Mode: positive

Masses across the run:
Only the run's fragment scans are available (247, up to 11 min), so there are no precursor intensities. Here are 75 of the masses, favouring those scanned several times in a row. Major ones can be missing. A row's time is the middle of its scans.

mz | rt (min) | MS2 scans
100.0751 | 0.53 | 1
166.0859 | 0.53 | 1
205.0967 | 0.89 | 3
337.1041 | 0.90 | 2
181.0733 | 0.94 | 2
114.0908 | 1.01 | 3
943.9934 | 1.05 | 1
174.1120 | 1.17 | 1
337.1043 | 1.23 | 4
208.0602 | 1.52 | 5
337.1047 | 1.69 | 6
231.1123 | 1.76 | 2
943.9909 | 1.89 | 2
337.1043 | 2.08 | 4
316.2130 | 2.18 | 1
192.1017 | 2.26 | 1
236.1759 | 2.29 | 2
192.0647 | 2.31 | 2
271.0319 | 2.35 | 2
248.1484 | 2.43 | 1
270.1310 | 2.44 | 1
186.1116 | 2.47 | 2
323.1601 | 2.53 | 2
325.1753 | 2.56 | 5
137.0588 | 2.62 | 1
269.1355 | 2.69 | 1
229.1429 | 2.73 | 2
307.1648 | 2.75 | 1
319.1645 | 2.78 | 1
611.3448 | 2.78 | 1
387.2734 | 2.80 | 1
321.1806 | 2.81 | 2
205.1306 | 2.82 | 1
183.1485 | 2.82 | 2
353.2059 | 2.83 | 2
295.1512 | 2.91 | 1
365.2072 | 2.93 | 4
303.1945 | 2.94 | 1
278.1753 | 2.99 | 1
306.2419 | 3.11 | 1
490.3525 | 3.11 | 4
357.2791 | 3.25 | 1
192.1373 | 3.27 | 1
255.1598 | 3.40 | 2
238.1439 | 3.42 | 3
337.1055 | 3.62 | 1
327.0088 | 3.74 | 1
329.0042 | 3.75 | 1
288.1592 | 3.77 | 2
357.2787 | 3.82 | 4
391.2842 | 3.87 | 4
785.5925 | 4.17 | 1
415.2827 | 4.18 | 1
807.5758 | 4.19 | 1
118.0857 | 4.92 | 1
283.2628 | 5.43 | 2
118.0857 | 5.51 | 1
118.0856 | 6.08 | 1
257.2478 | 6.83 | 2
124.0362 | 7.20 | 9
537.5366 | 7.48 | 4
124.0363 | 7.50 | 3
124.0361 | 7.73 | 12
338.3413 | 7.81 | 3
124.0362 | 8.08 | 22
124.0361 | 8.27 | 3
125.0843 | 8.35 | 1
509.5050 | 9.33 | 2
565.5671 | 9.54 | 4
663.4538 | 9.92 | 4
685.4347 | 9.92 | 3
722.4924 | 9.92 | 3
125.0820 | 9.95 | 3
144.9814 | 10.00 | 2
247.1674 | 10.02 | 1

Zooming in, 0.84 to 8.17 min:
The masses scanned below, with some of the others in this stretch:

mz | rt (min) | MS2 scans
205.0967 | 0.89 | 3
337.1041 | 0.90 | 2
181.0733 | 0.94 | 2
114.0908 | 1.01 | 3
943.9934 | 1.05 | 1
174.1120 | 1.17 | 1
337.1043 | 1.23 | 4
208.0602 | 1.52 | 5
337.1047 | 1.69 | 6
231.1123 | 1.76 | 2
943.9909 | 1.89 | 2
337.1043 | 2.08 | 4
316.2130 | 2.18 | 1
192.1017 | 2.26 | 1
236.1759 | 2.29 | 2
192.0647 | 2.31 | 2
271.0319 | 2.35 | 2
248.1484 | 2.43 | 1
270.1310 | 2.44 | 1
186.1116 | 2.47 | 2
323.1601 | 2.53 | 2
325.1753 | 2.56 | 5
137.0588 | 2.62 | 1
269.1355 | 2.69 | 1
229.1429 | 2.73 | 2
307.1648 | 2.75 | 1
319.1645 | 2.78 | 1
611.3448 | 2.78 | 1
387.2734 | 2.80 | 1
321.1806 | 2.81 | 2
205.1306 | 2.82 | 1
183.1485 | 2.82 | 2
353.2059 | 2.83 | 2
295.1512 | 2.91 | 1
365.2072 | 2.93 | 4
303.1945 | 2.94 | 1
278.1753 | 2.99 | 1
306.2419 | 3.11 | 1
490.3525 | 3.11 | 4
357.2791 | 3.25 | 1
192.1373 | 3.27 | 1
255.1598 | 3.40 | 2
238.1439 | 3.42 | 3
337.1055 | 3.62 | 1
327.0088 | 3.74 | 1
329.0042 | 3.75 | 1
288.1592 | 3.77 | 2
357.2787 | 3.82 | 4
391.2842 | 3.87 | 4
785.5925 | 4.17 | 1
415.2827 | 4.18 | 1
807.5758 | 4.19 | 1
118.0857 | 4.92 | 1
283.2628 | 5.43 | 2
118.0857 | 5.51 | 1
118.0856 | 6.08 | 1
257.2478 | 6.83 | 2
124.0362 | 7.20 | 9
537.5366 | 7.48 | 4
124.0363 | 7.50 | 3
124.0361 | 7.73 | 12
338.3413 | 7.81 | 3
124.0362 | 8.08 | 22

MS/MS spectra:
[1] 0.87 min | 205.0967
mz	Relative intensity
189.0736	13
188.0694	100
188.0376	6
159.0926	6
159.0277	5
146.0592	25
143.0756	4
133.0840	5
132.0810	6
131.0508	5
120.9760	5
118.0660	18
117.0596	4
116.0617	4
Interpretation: Likely Tryptophan, NC(Cc1c[nH]c2ccccc12)C(=O)O (C11H12N2O2, [M+H]+). Confidence 0.87. Likely class: Indoles and derivatives. A better scan would help confirm this.
Peaks: 118.0660 C8H8N+ from *c1c[nH]c2ccccc12; 132.0810 C9H10N+ from *Cc1c[nH]c2ccccc12; 146.0592 C9H8NO+ (C2H5NO lost); 159.0926 C10H11N2+ tryptophan immonium; 188.0694 C11H10NO2+ (NH3 lost)
Ranked candidates for C11H12N2O2 [M+H]+: Tryptophan, NC(Cc1c[nH]c2ccccc12)C(=O)O 87%; other 13%

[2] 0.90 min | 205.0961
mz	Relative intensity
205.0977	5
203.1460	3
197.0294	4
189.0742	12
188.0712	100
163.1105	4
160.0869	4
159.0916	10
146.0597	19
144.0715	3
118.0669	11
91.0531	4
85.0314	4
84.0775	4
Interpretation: Likely Tryptophan, NC(Cc1c[nH]c2ccccc12)C(=O)O (C11H12N2O2, [M+H]+). A better scan would help confirm this. Confidence 0.72.
Peaks: 91.0531 C7H7+; 146.0597 C9H8NO+ (C2H5NO lost); 159.0916 C10H11N2+ tryptophan immonium; 188.0712 C11H10NO2+ (NH3 lost); 205.0977 precursor
Ranked candidates for C11H12N2O2 [M+H]+: Tryptophan, NC(Cc1c[nH]c2ccccc12)C(=O)O 72%; other 28%

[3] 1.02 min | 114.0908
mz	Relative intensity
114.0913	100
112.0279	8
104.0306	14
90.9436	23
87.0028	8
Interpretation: Best ion formula, uncertain: C6H12NO+.

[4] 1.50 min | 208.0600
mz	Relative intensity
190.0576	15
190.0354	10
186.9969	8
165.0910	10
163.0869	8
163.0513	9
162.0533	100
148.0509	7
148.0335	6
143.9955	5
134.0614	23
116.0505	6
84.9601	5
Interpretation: Composition C10H10NO4+; not identified further. A better scan would help confirm this.

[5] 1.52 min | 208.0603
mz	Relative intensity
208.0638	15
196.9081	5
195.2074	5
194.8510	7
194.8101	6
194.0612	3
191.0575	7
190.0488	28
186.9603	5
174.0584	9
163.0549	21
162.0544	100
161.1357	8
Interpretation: Likely formula C10H9NO4 ([M+H]+, ion C10H10NO4+). A better scan would help confirm this. Confidence 0.92.
Peaks: 162.0544 C9H8NO2+ (CH2O2 lost); 190.0488 C10H8NO3+ (H2O lost)

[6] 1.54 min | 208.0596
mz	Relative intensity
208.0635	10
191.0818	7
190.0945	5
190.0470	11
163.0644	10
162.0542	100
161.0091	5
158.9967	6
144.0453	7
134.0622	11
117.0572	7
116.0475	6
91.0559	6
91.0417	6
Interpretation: Best ion formula, uncertain: C10H10NO4+. Confidence 0.67.
Peaks: 144.0453 C9H6NO+ (CH2O2 + H2O lost); 162.0542 C9H8NO2+ (CH2O2 lost)
Ranked candidates for C10H9NO4 [M+H]+: JS-1, O=C(O)C1Cc2cc(O)c(O)cc2C=N1 7%; 2,3-dihydro-1H-indole-2,7-dicarboxylic acid, O=C(O)c1cccc2c1NC(C(=O)O)C2 4%; O=C1NC(C(=O)O)Cc2ccc(O)cc21 3%; other 86%

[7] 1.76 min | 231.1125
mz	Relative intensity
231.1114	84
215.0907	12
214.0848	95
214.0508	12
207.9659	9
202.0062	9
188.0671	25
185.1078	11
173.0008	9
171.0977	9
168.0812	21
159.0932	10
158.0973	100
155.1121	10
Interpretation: Likely Tetrahydroharman-3-carboxylic acid, CC1NC(C(=O)O)Cc2c1[nH]c1ccccc21 (C13H14N2O2, [M+H]+). A better scan would help confirm this. Confidence 0.77.
Peaks: 158.0973 C11H12N+ (C2H3NO2 lost); 168.0812 C12H10N+ (CH5NO2 lost); 185.1078 C12H13N2+ (CH2O2 lost); 214.0848 C13H12NO2+ (NH3 lost); 231.1114 precursor
Ranked candidates for C13H14N2O2 [M+H]+: Tetrahydroharman-3-carboxylic acid, CC1NC(C(=O)O)Cc2c1[nH]c1ccccc21 77%; other 23%

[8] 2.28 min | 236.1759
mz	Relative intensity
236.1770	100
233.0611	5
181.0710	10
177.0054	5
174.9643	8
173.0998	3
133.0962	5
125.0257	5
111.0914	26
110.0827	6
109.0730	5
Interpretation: Small ions: 111.0914 C6H11N2+.

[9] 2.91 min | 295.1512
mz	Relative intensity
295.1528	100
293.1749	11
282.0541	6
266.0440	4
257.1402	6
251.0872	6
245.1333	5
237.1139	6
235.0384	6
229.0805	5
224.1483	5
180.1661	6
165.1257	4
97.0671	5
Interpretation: Best ion formula, uncertain: C14H24NaO5+. This ion alone may not settle the call.

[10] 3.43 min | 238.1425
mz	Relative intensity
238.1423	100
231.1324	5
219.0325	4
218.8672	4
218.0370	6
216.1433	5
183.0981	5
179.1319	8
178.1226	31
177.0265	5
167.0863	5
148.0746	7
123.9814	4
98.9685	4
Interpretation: Composition C13H20NO3+; not identified further. A better scan would help confirm this.

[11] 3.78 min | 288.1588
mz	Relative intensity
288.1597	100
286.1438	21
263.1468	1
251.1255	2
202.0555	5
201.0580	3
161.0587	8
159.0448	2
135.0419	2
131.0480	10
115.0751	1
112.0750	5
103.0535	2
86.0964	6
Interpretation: Likely formula C17H21NO3 ([M+H]+, ion C17H22NO3+). Confidence 0.94. Likely class: Benzodioxoles.
Peaks: 86.0964 C5H12N+; 103.0535 C8H7+; 112.0750 C6H10NO+; 115.0751 C6H11O2+; 131.0480 C9H7O+; 159.0448 C10H7O2+; 161.0587 C10H9O2+; 288.1597 precursor
Ranked candidates for C17H21NO3 [M+H]+: 5-(1,3-benzodioxol-5-yl)-1-piperidin-1-ylpent-4-en-1-one, O=C(CCC=Cc1ccc2c(c1)OCO2)N1CCCCC1 (in silico) 15%; other 85%

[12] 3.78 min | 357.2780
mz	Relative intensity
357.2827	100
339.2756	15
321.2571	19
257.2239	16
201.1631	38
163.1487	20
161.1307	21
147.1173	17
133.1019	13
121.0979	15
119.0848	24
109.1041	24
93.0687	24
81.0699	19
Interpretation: Neutral losses: 2 H2O to 321.2571. Small ions: 163.1487 C12H19+, 147.1173 C11H15+, 133.1019 C10H13+, 119.0848 C9H11+, 81.0699 C6H9+.

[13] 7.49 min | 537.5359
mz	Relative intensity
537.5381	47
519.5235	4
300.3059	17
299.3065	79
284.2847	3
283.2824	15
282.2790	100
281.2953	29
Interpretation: Tentatively N-[2-(hexadecanoylamino)ethyl]hexadecanamide, CCCCCCCCCCCCCCCC(=O)NCCNC(=O)CCCCCCCCCCCCCCC or a related isomer (C34H68N2O2, [M+H]+). Confidence 0.67. Likely class: Fatty Acyls.
Peaks: 281.2953 C18H37N2+; 282.2790 C18H36NO+; 299.3065 C18H39N2O+; 519.5235 C34H67N2O+ (H2O lost); 537.5381 precursor

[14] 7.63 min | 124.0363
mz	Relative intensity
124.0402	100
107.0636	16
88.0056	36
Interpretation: Best ion formula, uncertain: C4H7NNaO2+. A better scan would help confirm this.

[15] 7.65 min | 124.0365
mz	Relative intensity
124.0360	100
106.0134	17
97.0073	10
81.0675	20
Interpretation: Best ion formula, uncertain: C4H7NNaO2+. A better scan would help confirm this.

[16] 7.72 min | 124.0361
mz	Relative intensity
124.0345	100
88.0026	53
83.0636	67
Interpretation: Best ion formula, uncertain: C4H7NNaO2+. A better scan would help confirm this.

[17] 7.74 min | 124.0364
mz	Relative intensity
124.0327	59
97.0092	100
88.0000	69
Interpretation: Best ion formula, uncertain: C4H7NNaO2+. A better scan would help confirm this.

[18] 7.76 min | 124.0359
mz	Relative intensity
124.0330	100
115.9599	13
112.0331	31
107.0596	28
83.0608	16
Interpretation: Best ion formula, uncertain: C4H7NNaO2+. A better scan would help confirm this.

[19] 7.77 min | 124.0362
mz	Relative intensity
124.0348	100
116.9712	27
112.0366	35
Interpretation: Best ion formula, uncertain: C4H7NNaO2+. A better scan would help confirm this. Confidence 0.59.

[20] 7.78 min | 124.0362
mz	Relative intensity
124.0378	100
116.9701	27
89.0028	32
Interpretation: Best ion formula, uncertain: C4H7NNaO2+. A better scan would help confirm this.

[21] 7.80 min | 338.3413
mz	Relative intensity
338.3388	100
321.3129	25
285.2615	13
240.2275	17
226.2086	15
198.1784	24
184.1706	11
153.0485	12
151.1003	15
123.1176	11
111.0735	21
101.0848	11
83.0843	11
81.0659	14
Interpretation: Best ion formula, uncertain: C22H44NO+.

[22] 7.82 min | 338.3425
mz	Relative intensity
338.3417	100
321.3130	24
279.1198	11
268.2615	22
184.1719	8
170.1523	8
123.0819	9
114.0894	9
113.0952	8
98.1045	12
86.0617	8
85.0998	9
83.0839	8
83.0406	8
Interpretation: Best ion formula, uncertain: C22H44NO+.

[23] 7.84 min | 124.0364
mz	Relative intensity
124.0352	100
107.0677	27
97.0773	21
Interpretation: Best ion formula, uncertain: C4H7NNaO2+. A better scan would help confirm this.

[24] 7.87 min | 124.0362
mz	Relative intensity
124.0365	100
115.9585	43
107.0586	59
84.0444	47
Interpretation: Best ion formula, uncertain: C4H7NNaO2+. A better scan would help confirm this.

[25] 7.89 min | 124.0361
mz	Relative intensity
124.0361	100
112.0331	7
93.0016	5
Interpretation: Best ion formula, uncertain: C4H7NNaO2+. A better scan would help confirm this.

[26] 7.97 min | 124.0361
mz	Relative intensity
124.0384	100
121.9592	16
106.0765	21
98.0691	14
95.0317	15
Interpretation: Best ion formula, uncertain: C4H7NNaO2+. A better scan would help confirm this.

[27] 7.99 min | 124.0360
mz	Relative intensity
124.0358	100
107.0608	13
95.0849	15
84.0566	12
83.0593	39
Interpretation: Best ion formula, uncertain: C4H7NNaO2+. A better scan would help confirm this.

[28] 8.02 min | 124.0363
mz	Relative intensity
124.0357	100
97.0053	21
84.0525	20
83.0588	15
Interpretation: Best ion formula, uncertain: C4H7NNaO2+. A better scan would help confirm this.

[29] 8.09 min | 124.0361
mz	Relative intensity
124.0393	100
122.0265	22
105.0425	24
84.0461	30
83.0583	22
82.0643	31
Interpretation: Best ion formula, uncertain: C4H7NNaO2+. A better scan would help confirm this.

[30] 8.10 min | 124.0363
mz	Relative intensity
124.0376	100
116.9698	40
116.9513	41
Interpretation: Best ion formula, uncertain: C4H7NNaO2+. A better scan would help confirm this.

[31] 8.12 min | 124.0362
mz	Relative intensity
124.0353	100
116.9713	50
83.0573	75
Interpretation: Best ion formula, uncertain: C4H7NNaO2+. A better scan would help confirm this.

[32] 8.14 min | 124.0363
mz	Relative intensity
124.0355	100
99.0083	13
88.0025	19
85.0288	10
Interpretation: Best ion formula, uncertain: C4H7NNaO2+. A better scan would help confirm this.

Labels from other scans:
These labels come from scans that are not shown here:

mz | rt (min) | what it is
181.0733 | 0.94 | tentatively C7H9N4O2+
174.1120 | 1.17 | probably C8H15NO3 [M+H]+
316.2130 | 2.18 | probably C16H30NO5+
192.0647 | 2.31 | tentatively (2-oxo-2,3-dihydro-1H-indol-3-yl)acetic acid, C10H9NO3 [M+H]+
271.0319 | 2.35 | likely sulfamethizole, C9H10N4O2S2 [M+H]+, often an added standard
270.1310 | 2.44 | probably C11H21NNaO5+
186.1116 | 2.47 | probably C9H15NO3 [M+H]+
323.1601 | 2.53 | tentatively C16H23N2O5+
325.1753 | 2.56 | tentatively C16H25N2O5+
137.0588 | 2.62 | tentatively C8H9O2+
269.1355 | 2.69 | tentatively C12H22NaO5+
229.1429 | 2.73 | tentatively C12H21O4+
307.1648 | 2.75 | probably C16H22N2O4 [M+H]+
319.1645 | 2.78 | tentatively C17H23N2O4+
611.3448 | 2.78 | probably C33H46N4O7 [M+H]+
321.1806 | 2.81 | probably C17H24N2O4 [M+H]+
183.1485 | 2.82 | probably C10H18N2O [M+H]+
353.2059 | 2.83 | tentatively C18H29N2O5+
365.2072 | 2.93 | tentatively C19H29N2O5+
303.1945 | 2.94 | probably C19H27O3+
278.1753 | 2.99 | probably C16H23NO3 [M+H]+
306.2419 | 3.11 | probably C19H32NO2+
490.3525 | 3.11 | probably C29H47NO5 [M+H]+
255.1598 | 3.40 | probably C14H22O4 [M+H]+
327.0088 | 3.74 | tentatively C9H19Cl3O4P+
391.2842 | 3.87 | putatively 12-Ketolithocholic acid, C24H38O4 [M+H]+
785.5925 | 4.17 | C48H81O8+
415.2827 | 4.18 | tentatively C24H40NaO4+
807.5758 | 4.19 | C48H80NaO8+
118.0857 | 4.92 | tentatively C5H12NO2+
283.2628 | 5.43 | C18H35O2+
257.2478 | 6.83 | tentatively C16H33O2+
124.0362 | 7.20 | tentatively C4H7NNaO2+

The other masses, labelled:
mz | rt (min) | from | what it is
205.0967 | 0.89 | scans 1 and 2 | likely Tryptophan, C11H12N2O2 [M+H]+
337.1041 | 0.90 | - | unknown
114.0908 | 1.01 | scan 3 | tentatively C6H12NO+
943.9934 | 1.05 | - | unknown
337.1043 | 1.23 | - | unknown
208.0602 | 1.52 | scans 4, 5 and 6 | probably C10H9NO4 [M+H]+
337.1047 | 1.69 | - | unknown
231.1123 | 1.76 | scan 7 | likely Tetrahydroharman-3-carboxylic acid, C13H14N2O2 [M+H]+
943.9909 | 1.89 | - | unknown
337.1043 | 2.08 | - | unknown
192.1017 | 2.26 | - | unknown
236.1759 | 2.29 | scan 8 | unknown
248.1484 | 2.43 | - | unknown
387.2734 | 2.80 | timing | probably [2M+Na]+ of the molecule that gives 183.1485 (C10H18N2O)
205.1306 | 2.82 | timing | probably [M+Na]+ of the molecule that gives 183.1485 (C10H18N2O)
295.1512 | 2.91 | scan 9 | tentatively C14H24NaO5+
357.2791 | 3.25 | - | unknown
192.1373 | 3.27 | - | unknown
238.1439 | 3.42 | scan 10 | probably C13H20NO3+
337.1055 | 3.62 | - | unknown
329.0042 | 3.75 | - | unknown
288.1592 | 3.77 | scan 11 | probably C17H21NO3 [M+H]+
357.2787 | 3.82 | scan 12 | unknown
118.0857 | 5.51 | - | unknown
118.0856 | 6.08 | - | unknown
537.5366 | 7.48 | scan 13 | tentatively N-[2-(hexadecanoylamino)ethyl]hexadecanamide or an isomer, C34H68N2O2 [M+H]+, usually a lab contaminant
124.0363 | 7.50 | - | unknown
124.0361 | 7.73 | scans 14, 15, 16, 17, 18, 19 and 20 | tentatively C4H7NNaO2+
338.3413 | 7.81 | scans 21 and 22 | tentatively C22H44NO+
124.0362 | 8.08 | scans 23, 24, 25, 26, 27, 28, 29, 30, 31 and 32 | tentatively C4H7NNaO2+

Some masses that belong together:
- At 2.82 min, 3 masses probably come from one molecule, C10H18N2O: 183.1485 [M+H]+, 205.1306 [M+Na]+ and 387.2734 [2M+Na]+.